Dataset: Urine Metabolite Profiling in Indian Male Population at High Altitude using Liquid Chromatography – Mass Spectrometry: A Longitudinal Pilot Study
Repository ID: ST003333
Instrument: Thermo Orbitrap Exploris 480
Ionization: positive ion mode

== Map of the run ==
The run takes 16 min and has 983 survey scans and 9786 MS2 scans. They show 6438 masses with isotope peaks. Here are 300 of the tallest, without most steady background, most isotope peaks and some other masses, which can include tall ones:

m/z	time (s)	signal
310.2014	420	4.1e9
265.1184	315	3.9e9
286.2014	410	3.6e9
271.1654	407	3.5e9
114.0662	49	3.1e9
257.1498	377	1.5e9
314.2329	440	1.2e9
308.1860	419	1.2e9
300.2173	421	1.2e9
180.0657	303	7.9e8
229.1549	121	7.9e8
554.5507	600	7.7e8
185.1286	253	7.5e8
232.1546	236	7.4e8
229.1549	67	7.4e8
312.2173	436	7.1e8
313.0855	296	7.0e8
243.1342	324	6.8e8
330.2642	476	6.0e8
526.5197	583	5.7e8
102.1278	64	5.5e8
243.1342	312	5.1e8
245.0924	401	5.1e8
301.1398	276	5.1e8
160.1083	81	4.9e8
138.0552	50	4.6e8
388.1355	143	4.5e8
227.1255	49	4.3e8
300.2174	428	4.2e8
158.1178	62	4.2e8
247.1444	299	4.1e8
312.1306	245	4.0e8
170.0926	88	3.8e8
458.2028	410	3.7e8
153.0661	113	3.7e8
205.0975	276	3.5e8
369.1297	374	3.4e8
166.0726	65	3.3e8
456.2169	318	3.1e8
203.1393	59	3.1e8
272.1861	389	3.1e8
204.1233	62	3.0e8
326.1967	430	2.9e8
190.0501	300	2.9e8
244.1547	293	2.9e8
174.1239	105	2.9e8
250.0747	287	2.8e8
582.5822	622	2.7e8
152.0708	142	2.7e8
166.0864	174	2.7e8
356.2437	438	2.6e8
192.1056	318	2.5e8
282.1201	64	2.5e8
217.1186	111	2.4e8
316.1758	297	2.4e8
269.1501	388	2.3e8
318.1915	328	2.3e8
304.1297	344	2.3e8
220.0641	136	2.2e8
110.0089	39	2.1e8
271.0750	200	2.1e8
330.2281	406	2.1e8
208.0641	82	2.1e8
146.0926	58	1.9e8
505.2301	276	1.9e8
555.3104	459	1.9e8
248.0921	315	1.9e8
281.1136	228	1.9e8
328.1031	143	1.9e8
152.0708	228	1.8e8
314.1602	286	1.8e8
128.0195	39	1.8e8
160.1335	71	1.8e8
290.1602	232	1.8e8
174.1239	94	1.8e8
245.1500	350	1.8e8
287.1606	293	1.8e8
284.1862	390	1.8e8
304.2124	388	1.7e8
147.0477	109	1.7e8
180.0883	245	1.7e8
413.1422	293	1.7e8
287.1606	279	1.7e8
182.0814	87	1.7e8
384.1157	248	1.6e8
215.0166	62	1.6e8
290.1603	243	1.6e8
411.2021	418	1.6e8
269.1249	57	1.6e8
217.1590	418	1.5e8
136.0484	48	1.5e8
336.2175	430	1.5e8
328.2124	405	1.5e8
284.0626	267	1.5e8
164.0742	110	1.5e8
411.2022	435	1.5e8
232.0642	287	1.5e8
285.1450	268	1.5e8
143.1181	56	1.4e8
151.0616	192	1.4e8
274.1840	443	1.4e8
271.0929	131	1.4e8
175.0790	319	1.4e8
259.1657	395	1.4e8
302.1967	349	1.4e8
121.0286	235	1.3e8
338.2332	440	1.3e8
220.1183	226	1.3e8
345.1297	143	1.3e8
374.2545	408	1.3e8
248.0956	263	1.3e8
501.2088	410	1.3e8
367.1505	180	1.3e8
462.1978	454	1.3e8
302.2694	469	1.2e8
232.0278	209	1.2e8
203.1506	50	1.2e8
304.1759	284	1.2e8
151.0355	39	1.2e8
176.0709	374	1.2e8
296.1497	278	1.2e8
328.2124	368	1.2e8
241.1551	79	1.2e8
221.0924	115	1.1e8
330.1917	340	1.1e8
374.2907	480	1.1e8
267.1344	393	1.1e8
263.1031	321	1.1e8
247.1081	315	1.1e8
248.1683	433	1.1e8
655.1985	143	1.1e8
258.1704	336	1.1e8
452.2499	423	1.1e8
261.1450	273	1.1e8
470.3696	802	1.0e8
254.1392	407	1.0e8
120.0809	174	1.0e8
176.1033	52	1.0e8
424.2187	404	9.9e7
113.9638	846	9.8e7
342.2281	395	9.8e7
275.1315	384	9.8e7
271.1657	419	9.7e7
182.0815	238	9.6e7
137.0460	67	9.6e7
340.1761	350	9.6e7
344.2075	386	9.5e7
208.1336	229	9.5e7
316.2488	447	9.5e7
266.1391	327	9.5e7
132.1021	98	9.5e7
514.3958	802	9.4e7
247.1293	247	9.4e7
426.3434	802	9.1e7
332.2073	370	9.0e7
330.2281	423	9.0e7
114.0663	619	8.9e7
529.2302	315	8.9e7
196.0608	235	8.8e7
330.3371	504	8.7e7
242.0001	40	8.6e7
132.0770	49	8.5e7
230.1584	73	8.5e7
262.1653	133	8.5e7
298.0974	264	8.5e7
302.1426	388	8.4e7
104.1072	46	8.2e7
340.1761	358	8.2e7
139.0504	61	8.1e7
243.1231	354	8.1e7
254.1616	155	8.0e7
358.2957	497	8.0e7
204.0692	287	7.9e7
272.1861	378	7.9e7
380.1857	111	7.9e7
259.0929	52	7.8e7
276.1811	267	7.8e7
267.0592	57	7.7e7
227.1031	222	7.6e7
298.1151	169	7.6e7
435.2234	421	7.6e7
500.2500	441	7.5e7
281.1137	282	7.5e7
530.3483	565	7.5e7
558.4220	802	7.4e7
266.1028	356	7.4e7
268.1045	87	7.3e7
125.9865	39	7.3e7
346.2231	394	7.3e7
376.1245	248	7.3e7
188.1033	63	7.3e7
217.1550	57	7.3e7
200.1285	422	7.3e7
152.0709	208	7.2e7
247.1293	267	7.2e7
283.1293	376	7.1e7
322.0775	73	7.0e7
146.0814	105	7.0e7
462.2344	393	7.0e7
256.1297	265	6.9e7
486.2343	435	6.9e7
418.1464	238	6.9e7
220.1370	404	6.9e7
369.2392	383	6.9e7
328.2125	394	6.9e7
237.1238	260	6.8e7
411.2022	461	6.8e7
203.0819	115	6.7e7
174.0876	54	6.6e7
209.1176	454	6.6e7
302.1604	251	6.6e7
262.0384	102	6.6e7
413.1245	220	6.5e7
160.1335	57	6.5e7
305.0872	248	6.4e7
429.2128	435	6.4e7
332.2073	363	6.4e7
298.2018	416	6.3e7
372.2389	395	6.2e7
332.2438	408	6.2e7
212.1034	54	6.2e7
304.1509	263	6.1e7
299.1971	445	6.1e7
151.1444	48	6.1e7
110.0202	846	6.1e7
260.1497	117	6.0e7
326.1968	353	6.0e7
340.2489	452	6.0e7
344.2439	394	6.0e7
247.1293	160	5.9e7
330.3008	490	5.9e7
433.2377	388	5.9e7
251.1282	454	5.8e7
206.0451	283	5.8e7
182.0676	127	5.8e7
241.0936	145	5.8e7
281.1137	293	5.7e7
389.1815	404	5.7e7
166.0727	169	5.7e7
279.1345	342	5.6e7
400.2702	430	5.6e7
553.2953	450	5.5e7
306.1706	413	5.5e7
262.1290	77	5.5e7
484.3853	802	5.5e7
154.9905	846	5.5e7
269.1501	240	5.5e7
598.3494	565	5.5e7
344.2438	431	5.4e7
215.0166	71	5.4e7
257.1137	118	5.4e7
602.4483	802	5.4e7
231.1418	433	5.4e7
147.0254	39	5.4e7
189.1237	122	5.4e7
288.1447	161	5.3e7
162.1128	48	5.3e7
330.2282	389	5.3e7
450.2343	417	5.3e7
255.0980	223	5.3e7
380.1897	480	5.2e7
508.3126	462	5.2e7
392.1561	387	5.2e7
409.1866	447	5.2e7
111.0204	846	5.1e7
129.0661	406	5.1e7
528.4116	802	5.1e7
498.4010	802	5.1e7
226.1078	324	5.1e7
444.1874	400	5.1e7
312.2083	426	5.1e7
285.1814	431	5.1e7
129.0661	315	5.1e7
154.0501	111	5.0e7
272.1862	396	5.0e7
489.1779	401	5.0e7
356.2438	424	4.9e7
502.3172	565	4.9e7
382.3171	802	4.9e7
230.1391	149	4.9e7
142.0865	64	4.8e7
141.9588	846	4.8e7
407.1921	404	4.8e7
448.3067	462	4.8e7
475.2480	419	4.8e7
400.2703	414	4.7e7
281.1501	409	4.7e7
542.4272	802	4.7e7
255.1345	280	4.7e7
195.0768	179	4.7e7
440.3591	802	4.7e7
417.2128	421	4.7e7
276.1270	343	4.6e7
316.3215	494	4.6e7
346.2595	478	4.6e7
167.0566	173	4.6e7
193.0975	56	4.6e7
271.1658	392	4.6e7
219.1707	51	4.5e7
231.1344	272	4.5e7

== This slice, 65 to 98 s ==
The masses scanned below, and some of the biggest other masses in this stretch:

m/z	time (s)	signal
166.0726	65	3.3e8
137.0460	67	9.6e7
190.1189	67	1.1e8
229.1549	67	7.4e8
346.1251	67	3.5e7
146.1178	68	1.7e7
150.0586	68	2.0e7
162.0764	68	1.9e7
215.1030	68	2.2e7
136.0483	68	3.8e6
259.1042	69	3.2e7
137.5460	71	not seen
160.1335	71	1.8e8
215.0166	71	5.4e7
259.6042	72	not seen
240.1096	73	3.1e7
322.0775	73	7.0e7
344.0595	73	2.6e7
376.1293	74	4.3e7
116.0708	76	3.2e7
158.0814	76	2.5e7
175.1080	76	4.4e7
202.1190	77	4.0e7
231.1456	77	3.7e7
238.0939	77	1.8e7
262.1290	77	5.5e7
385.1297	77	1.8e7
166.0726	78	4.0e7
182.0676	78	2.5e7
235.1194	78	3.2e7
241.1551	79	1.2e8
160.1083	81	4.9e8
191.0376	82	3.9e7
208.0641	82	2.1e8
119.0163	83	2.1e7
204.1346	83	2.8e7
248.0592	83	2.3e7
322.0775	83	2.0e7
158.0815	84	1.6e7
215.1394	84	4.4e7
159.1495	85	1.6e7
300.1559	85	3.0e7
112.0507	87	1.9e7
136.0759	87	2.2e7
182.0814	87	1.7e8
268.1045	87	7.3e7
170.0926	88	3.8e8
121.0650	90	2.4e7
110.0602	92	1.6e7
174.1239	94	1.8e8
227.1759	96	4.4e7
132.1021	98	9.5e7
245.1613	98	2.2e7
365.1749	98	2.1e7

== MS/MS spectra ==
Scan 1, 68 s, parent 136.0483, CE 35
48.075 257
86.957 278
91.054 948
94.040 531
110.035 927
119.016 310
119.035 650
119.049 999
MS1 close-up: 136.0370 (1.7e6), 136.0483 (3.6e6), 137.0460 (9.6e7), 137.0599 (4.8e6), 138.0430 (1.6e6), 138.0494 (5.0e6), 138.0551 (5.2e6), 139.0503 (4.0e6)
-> Ion formula C4H7N3NaO+; adduct and structure open. Another ion of the same compound would help confirm this. Much of the strong signal is not assigned to this ion.

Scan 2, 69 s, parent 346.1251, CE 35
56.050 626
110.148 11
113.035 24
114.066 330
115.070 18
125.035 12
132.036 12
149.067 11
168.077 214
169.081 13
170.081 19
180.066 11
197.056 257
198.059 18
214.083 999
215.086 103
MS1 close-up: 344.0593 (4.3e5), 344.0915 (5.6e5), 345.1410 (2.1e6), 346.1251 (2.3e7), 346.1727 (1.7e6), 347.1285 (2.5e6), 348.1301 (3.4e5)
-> Tentatively 3-(3-amino-3-carboxypropyl)uridine, NC(CCn1c(=O)ccn(C2OC(CO)C(O)C2O)c1=O)C(=O)O (C13H19N3O8, [M+H]+).
Candidates for C13H19N3O8 [M+H]+, with the chance of each: 3-(3-amino-3-carboxypropyl)uridine, NC(CCn1c(=O)ccn(C2OC(CO)C(O)C2O)c1=O)C(=O)O (0.65); other (0.35)
Assigned peaks: 214.083 C8H12N3O4+; 197.056 C8H9N2O4+; 168.077 C7H10N3O2+; 114.066 C4H8N3O+; 56.050 C3H6N+

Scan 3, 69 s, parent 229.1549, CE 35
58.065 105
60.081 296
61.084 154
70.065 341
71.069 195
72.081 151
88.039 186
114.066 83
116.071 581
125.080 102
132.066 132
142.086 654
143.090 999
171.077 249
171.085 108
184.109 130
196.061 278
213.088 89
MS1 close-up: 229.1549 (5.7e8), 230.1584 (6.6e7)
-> Ion formula C11H21N2O3+; adduct and structure open. Likely class: Carboxylic acids and derivatives. This scan alone may not settle the call.
Assigned peaks: 171.077 C7H11N2O3+ loss of C4H10; 142.086 C7H12NO2+ loss of C4H9NO; 132.066 C5H10NO3+ loss of C6H11N; 116.071 C5H10NO2+; 88.039 C3H6NO2+; 72.081 C4H10N+; 70.065 C4H8N+; 60.081 C3H10N+; 58.065 C3H8N+

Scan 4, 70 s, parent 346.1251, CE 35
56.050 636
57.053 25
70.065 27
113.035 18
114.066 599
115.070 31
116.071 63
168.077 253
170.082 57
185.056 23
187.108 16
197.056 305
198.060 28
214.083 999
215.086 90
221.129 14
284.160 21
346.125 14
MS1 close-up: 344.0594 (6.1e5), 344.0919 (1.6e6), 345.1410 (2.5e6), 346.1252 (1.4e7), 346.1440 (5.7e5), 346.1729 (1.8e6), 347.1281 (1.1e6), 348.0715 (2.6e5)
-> Tentatively 3-(3-amino-3-carboxypropyl)uridine, NC(CCn1c(=O)ccn(C2OC(CO)C(O)C2O)c1=O)C(=O)O (C13H19N3O8, [M+H]+).
Candidates for C13H19N3O8 [M+H]+, with the chance of each: 3-(3-amino-3-carboxypropyl)uridine, NC(CCn1c(=O)ccn(C2OC(CO)C(O)C2O)c1=O)C(=O)O (0.63); other (0.37)
Assigned peaks: 346.125 C13H20N3O8+ (precursor); 214.083 C8H12N3O4+; 197.056 C8H9N2O4+; 168.077 C7H10N3O2+; 114.066 C4H8N3O+; 56.050 C3H6N+

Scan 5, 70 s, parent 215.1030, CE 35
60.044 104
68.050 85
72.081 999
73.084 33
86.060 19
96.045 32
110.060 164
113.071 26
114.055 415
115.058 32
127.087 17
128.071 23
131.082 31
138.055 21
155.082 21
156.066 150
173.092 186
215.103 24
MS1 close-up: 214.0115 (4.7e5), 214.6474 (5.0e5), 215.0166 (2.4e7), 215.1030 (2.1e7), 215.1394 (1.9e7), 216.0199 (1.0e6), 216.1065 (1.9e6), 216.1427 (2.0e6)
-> Likely formula C9H14N2O4 ([M+H]+, ion C9H15N2O4+). Likely class: Carboxylic acids and derivatives. The spectrum may be mixed.
Assigned peaks: 215.103 C9H15N2O4+ (precursor); 173.092 C7H13N2O3+ loss of C2H2O; 156.066 C7H10NO3+ loss of C2H5NO; 114.055 C5H8NO2+; 110.060 C6H8NO+; 72.081 C4H10N+; 68.050 C4H6N+; 60.044 C2H6NO+

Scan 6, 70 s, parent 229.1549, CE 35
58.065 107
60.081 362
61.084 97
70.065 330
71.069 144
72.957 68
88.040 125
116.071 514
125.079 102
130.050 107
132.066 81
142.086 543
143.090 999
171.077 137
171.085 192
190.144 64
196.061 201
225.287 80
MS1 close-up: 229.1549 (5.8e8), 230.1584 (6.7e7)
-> Ion formula C11H21N2O3+; adduct and structure open. This scan alone may not settle the call.
Assigned peaks: 190.144 C9H20NO3+ loss of C2HN; 171.077 C7H11N2O3+ loss of C4H10; 142.086 C7H12NO2+ loss of C4H9NO; 132.066 C5H10NO3+ loss of C6H11N; 130.050 C5H8NO3+ loss of C6H13N; 116.071 C5H10NO2+; 88.040 C3H6NO2+; 70.065 C4H8N+; 60.081 C3H10N+; 58.065 C3H8N+

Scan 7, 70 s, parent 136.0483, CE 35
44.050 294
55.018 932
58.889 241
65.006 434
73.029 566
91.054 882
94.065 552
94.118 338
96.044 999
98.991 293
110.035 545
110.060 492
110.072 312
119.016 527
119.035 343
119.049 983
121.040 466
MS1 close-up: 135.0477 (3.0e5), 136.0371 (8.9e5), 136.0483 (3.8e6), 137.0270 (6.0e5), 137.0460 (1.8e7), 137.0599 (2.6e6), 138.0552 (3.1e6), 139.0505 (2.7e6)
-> Ion formula C4H7N3NaO+; adduct and structure open. Another ion of the same compound would help confirm this. Much of the strong signal is not assigned to this ion.

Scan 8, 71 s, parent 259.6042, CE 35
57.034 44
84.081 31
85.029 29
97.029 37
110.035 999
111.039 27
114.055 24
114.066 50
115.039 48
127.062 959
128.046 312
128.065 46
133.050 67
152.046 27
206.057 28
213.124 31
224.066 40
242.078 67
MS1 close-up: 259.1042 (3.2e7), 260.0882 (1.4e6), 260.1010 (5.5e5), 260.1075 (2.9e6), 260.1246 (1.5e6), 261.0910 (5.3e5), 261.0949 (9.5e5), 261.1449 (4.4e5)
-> Formula: undetermined. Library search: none.

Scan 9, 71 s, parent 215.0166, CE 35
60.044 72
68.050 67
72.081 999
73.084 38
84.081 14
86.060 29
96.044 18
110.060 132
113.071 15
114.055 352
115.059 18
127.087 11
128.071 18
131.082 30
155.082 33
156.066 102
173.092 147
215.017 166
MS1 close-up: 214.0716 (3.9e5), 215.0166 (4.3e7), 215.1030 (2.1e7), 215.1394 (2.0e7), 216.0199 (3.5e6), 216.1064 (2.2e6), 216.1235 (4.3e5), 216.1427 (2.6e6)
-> Ion formula C6H8NaO7+; adduct and structure open. This scan alone may not settle the call. Much of the strong signal is not assigned to this ion.

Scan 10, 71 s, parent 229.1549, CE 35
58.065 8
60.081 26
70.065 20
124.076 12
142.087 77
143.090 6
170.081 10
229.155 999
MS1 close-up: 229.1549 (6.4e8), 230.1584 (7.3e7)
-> Likely Tmap, CC(C(=O)N1CCCC1C(=O)[O-])[N+](C)(C)C (C11H21N2O3, [M]+). Likely class: Carboxylic acids and derivatives.
Candidates for C11H20N2O3 [M]+, with the chance of each: Tmap, CC(C(=O)N1CCCC1C(=O)[O-])[N+](C)(C)C (0.71); other (0.29)
Assigned peaks: 229.155 C11H21N2O3+ (precursor); 170.081 C8H12NO3+ loss of C3H9N; 142.087 C7H12NO2+ loss of C4H9NO; 124.076 C7H10NO+; 70.065 C4H8N+ pyrrolinium (proline/pyrrolidine immonium); 60.081 C3H10N+ protonated trimethylamine; 58.065 C3H8N+

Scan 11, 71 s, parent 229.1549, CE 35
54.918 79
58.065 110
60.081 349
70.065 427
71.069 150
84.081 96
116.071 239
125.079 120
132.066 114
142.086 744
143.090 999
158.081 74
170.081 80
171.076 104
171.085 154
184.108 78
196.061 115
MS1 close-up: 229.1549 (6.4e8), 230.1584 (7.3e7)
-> Ion formula C11H21N2O3+; adduct and structure open.
Assigned peaks: 171.076 C7H11N2O3+ loss of C4H10; 170.081 C8H12NO3+ loss of C3H9N; 158.081 C7H12NO3+ loss of C4H9N; 142.086 C7H12NO2+ loss of C4H9NO; 132.066 C5H10NO3+ loss of C6H11N; 116.071 C5H10NO2+; 84.081 C5H10N+; 70.065 C4H8N+; 60.081 C3H10N+; 58.065 C3H8N+

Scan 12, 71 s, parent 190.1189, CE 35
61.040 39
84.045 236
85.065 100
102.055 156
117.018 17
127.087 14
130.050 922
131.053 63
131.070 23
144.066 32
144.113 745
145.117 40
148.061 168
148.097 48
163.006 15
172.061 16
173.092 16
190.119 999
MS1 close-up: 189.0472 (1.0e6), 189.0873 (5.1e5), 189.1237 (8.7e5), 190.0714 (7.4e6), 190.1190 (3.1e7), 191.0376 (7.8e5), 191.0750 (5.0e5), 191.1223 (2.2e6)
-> Likely formula C7H15N3O3 ([M+H]+, ion C7H16N3O3+).
Assigned peaks: 190.119 C7H16N3O3+ (precursor); 148.097 C6H14NO3+ loss of CH2N2; 144.113 C6H14N3O+ loss of CH2O2; 130.050 C5H8NO3+ loss of C2H8N2; 102.055 C4H8NO2+ loss of C3H8N2O; 85.065 C5H9O+; 84.045 C4H6NO+

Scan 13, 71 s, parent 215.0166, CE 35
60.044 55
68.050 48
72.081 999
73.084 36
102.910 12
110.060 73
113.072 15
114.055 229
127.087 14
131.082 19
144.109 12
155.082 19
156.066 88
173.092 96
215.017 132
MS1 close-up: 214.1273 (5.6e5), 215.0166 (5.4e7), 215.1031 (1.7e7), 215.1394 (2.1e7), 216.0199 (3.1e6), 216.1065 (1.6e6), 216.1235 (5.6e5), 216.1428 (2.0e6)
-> Ion formula C6H8NaO7+; adduct and structure open. This scan alone may not settle the call. Much of the strong signal is not assigned to this ion.

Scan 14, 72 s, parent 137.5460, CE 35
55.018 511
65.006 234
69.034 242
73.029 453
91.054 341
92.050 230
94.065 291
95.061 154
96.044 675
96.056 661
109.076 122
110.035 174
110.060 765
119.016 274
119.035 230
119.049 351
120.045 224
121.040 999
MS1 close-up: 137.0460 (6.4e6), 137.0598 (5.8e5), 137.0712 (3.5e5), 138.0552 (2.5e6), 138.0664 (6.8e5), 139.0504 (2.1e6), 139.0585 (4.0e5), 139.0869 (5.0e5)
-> Formula: undetermined. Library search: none.

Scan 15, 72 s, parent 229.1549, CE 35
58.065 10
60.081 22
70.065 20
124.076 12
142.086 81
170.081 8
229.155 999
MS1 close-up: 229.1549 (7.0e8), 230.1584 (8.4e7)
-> Likely Tmap, CC(C(=O)N1CCCC1C(=O)[O-])[N+](C)(C)C (C11H21N2O3, [M]+). Likely class: Carboxylic acids and derivatives.
Candidates for C11H20N2O3 [M]+, with the chance of each: Tmap, CC(C(=O)N1CCCC1C(=O)[O-])[N+](C)(C)C (0.70); other (0.30)
Assigned peaks: 229.155 C11H21N2O3+ (precursor); 170.081 C8H12NO3+ loss of C3H9N; 142.086 C7H12NO2+ loss of C4H9NO; 124.076 C7H10NO+; 70.065 C4H8N+ pyrrolinium (proline/pyrrolidine immonium); 60.081 C3H10N+ protonated trimethylamine; 58.065 C3H8N+

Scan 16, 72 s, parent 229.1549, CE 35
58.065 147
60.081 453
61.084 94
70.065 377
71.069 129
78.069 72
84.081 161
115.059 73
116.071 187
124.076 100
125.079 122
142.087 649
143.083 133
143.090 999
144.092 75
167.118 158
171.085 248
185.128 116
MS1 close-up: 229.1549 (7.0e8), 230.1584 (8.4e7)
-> Ion formula C11H21N2O3+; adduct and structure open. Likely class: Carboxylic acids and derivatives.
Assigned peaks: 185.128 C9H17N2O2+ loss of C2H4O; 167.118 C9H15N2O+ loss of C2H6O2; 142.087 C7H12NO2+ loss of C4H9NO; 124.076 C7H10NO+; 116.071 C5H10NO2+; 84.081 C5H10N+; 70.065 C4H8N+; 60.081 C3H10N+; 58.065 C3H8N+

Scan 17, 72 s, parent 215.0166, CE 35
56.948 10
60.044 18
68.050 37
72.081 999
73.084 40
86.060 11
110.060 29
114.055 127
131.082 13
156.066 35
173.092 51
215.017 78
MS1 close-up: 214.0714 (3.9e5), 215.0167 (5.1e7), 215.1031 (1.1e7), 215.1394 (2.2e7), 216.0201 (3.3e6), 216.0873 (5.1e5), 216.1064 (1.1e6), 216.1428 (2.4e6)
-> Ion formula C6H8NaO7+; adduct and structure open. This scan alone may not settle the call. Much of the strong signal is not assigned to this ion.

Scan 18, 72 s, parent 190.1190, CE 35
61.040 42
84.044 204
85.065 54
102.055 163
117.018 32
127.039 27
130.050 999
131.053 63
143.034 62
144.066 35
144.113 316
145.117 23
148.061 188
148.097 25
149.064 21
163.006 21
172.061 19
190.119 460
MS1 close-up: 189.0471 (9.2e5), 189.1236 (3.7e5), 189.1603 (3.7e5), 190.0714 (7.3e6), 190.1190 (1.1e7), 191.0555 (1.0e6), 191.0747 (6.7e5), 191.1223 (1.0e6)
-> Likely formula C7H15N3O3 ([M+H]+, ion C7H16N3O3+).
Assigned peaks: 190.119 C7H16N3O3+ (precursor); 144.113 C6H14N3O+ loss of CH2O2; 130.050 C5H8NO3+ loss of C2H8N2; 102.055 C4H8NO2+ loss of C3H8N2O; 85.065 C5H9O+; 84.044 C4H6NO+

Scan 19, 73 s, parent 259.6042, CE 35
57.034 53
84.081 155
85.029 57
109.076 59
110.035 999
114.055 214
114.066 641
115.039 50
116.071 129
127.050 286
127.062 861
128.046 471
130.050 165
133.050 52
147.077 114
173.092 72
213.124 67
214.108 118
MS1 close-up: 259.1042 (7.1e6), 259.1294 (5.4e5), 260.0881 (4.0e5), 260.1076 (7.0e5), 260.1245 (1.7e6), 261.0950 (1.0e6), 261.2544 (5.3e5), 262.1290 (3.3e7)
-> Small ions: 57.034 C3H5O+. Formula: undetermined. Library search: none.

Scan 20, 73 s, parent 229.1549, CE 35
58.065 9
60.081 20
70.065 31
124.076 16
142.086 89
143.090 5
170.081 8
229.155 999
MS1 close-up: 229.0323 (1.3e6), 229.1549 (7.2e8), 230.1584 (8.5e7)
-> Likely Tmap, CC(C(=O)N1CCCC1C(=O)[O-])[N+](C)(C)C (C11H21N2O3, [M]+). Likely class: Carboxylic acids and derivatives.
Candidates for C11H20N2O3 [M]+, with the chance of each: Tmap, CC(C(=O)N1CCCC1C(=O)[O-])[N+](C)(C)C (0.71); other (0.29)
Assigned peaks: 229.155 C11H21N2O3+ (precursor); 170.081 C8H12NO3+ loss of C3H9N; 142.086 C7H12NO2+ loss of C4H9NO; 124.076 C7H10NO+; 70.065 C4H8N+ pyrrolinium (proline/pyrrolidine immonium); 60.081 C3H10N+ protonated trimethylamine; 58.065 C3H8N+

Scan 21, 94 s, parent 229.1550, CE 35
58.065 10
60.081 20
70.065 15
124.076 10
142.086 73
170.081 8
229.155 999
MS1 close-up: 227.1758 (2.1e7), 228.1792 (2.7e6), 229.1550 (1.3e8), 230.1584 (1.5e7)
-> Likely Tmap, CC(C(=O)N1CCCC1C(=O)[O-])[N+](C)(C)C (C11H21N2O3, [M]+).
Candidates for C11H20N2O3 [M]+, with the chance of each: Tmap, CC(C(=O)N1CCCC1C(=O)[O-])[N+](C)(C)C (0.70); other (0.30)
Assigned peaks: 229.155 C11H21N2O3+ (precursor); 170.081 C8H12NO3+ loss of C3H9N; 142.086 C7H12NO2+ loss of C4H9NO; 124.076 C7H10NO+; 70.065 C4H8N+ pyrrolinium (proline/pyrrolidine immonium); 60.081 C3H10N+ protonated trimethylamine; 58.065 C3H8N+

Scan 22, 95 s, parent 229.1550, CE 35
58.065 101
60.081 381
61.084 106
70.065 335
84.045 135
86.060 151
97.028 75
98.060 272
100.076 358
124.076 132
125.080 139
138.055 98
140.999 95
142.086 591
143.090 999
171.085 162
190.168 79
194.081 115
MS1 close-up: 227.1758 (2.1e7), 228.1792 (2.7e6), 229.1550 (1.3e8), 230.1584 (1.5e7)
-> Ion formula probably C11H21N2O3+.
Candidates, with the chance of each: Tmap, CC(C(=O)N1CCCC1C(=O)[O-])[N+](C)(C)C as [M]+ (0.17); C[N+](C)(C)CCC(=O)N1CCCC1C(=O)O as [M]+ (in silico) (0.09); other (0.74)
Assigned peaks: 142.086 C7H12NO2+ loss of C4H9NO; 124.076 C7H10NO+; 100.076 C5H10NO+; 98.060 C5H8NO+; 97.028 C5H5O2+; 86.060 C4H8NO+; 84.045 C4H6NO+; 70.065 C4H8N+; 60.081 C3H10N+; 58.065 C3H8N+

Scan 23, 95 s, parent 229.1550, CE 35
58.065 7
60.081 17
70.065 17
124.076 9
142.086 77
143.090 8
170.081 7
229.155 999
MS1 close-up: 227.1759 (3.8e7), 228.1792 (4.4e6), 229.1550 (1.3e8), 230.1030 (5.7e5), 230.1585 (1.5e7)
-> Likely Tmap, CC(C(=O)N1CCCC1C(=O)[O-])[N+](C)(C)C (C11H21N2O3, [M]+). Likely class: Carboxylic acids and derivatives.
Candidates for C11H20N2O3 [M]+, with the chance of each: Tmap, CC(C(=O)N1CCCC1C(=O)[O-])[N+](C)(C)C (0.71); other (0.29)
Assigned peaks: 229.155 C11H21N2O3+ (precursor); 170.081 C8H12NO3+ loss of C3H9N; 142.086 C7H12NO2+ loss of C4H9NO; 124.076 C7H10NO+; 70.065 C4H8N+ pyrrolinium (proline/pyrrolidine immonium); 60.081 C3H10N+ protonated trimethylamine; 58.065 C3H8N+

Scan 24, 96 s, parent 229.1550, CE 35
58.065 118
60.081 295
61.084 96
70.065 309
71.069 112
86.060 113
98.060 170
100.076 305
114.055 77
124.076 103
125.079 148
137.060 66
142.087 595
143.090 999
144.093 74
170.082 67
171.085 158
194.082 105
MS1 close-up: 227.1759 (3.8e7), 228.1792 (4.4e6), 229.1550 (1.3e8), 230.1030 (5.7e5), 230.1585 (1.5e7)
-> Ion formula probably C11H21N2O3+.
Candidates, with the chance of each: Tmap, CC(C(=O)N1CCCC1C(=O)[O-])[N+](C)(C)C as [M]+ (0.17); C[N+](C)(C)CCC(=O)N1CCCC1C(=O)O as [M]+ (in silico) (0.09); other (0.74)
Assigned peaks: 170.082 C8H12NO3+ loss of C3H9N; 142.087 C7H12NO2+ loss of C4H9NO; 137.060 C8H9O2+; 124.076 C7H10NO+; 114.055 C5H8NO2+; 100.076 C5H10NO+; 98.060 C5H8NO+; 86.060 C4H8NO+; 70.065 C4H8N+; 60.081 C3H10N+; 58.065 C3H8N+

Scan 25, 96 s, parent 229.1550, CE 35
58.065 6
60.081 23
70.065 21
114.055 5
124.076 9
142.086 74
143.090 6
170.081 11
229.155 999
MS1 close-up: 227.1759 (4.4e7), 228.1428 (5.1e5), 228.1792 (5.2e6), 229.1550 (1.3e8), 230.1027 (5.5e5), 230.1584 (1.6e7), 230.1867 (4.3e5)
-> Likely Tmap, CC(C(=O)N1CCCC1C(=O)[O-])[N+](C)(C)C (C11H21N2O3, [M]+). Likely class: Carboxylic acids and derivatives.
Candidates for C11H20N2O3 [M]+, with the chance of each: Tmap, CC(C(=O)N1CCCC1C(=O)[O-])[N+](C)(C)C (0.71); other (0.29)
Assigned peaks: 229.155 C11H21N2O3+ (precursor); 170.081 C8H12NO3+ loss of C3H9N; 142.086 C7H12NO2+ loss of C4H9NO; 124.076 C7H10NO+; 114.055 C5H8NO2+; 70.065 C4H8N+ pyrrolinium (proline/pyrrolidine immonium); 60.081 C3H10N+ protonated trimethylamine; 58.065 C3H8N+

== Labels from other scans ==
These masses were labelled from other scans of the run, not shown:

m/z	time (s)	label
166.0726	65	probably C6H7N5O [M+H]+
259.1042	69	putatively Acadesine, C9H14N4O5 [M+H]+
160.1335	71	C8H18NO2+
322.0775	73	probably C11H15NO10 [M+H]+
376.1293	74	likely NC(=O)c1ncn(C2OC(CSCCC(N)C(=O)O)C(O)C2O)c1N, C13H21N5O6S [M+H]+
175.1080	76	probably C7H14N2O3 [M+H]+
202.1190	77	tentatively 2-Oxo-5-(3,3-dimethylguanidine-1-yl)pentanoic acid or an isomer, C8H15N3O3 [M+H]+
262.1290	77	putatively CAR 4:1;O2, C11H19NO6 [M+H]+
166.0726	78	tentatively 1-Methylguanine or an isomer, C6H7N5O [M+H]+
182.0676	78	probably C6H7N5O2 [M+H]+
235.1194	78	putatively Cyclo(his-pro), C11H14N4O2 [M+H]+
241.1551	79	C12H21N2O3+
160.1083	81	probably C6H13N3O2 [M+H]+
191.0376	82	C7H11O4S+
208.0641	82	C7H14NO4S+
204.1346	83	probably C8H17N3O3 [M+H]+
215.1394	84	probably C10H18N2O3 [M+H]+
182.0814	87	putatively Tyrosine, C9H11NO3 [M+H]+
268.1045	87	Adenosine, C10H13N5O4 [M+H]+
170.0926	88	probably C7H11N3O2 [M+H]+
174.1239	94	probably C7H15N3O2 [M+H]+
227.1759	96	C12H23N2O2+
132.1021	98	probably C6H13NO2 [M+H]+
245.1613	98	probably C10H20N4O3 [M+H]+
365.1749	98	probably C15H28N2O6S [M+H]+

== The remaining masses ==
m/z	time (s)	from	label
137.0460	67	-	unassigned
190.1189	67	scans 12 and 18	probably C7H15N3O3 [M+H]+
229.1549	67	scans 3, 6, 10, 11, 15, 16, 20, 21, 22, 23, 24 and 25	likely Tmap, C11H21N2O3 [M]+
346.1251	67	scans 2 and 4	tentatively 3-(3-amino-3-carboxypropyl)uridine, C13H19N3O8 [M+H]+
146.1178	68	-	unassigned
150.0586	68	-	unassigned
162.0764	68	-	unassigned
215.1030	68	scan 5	probably C9H14N2O4 [M+H]+ (the spectrum may be mixed)
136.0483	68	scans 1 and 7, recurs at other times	probably C4H7N3NaO+ (the spectrum may be mixed) (perhaps background, or a peak's tail)
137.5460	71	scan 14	unassigned
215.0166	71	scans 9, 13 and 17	probably C6H8NaO7+ (the spectrum may be mixed)
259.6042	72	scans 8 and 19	unassigned
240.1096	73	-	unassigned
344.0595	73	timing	probably [M+Na]+ of the molecule that gives 322.0775 (C11H15NO10)
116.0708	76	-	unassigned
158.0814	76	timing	probably [M+H-NH3]+ of the molecule that gives 175.1080 (C7H14N2O3)
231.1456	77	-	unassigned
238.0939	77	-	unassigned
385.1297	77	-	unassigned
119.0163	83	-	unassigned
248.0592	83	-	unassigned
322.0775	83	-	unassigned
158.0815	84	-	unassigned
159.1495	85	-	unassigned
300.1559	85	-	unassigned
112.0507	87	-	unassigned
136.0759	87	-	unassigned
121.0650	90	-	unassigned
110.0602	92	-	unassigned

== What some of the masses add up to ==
- At 73 s, 2 masses probably come from one molecule, C11H15NO10: 322.0775 [M+H]+ and 344.0595 [M+Na]+.
- At 76 s, 2 masses probably come from one molecule, C7H14N2O3: 175.1080 [M+H]+ and 158.0814 [M+H-NH3]+.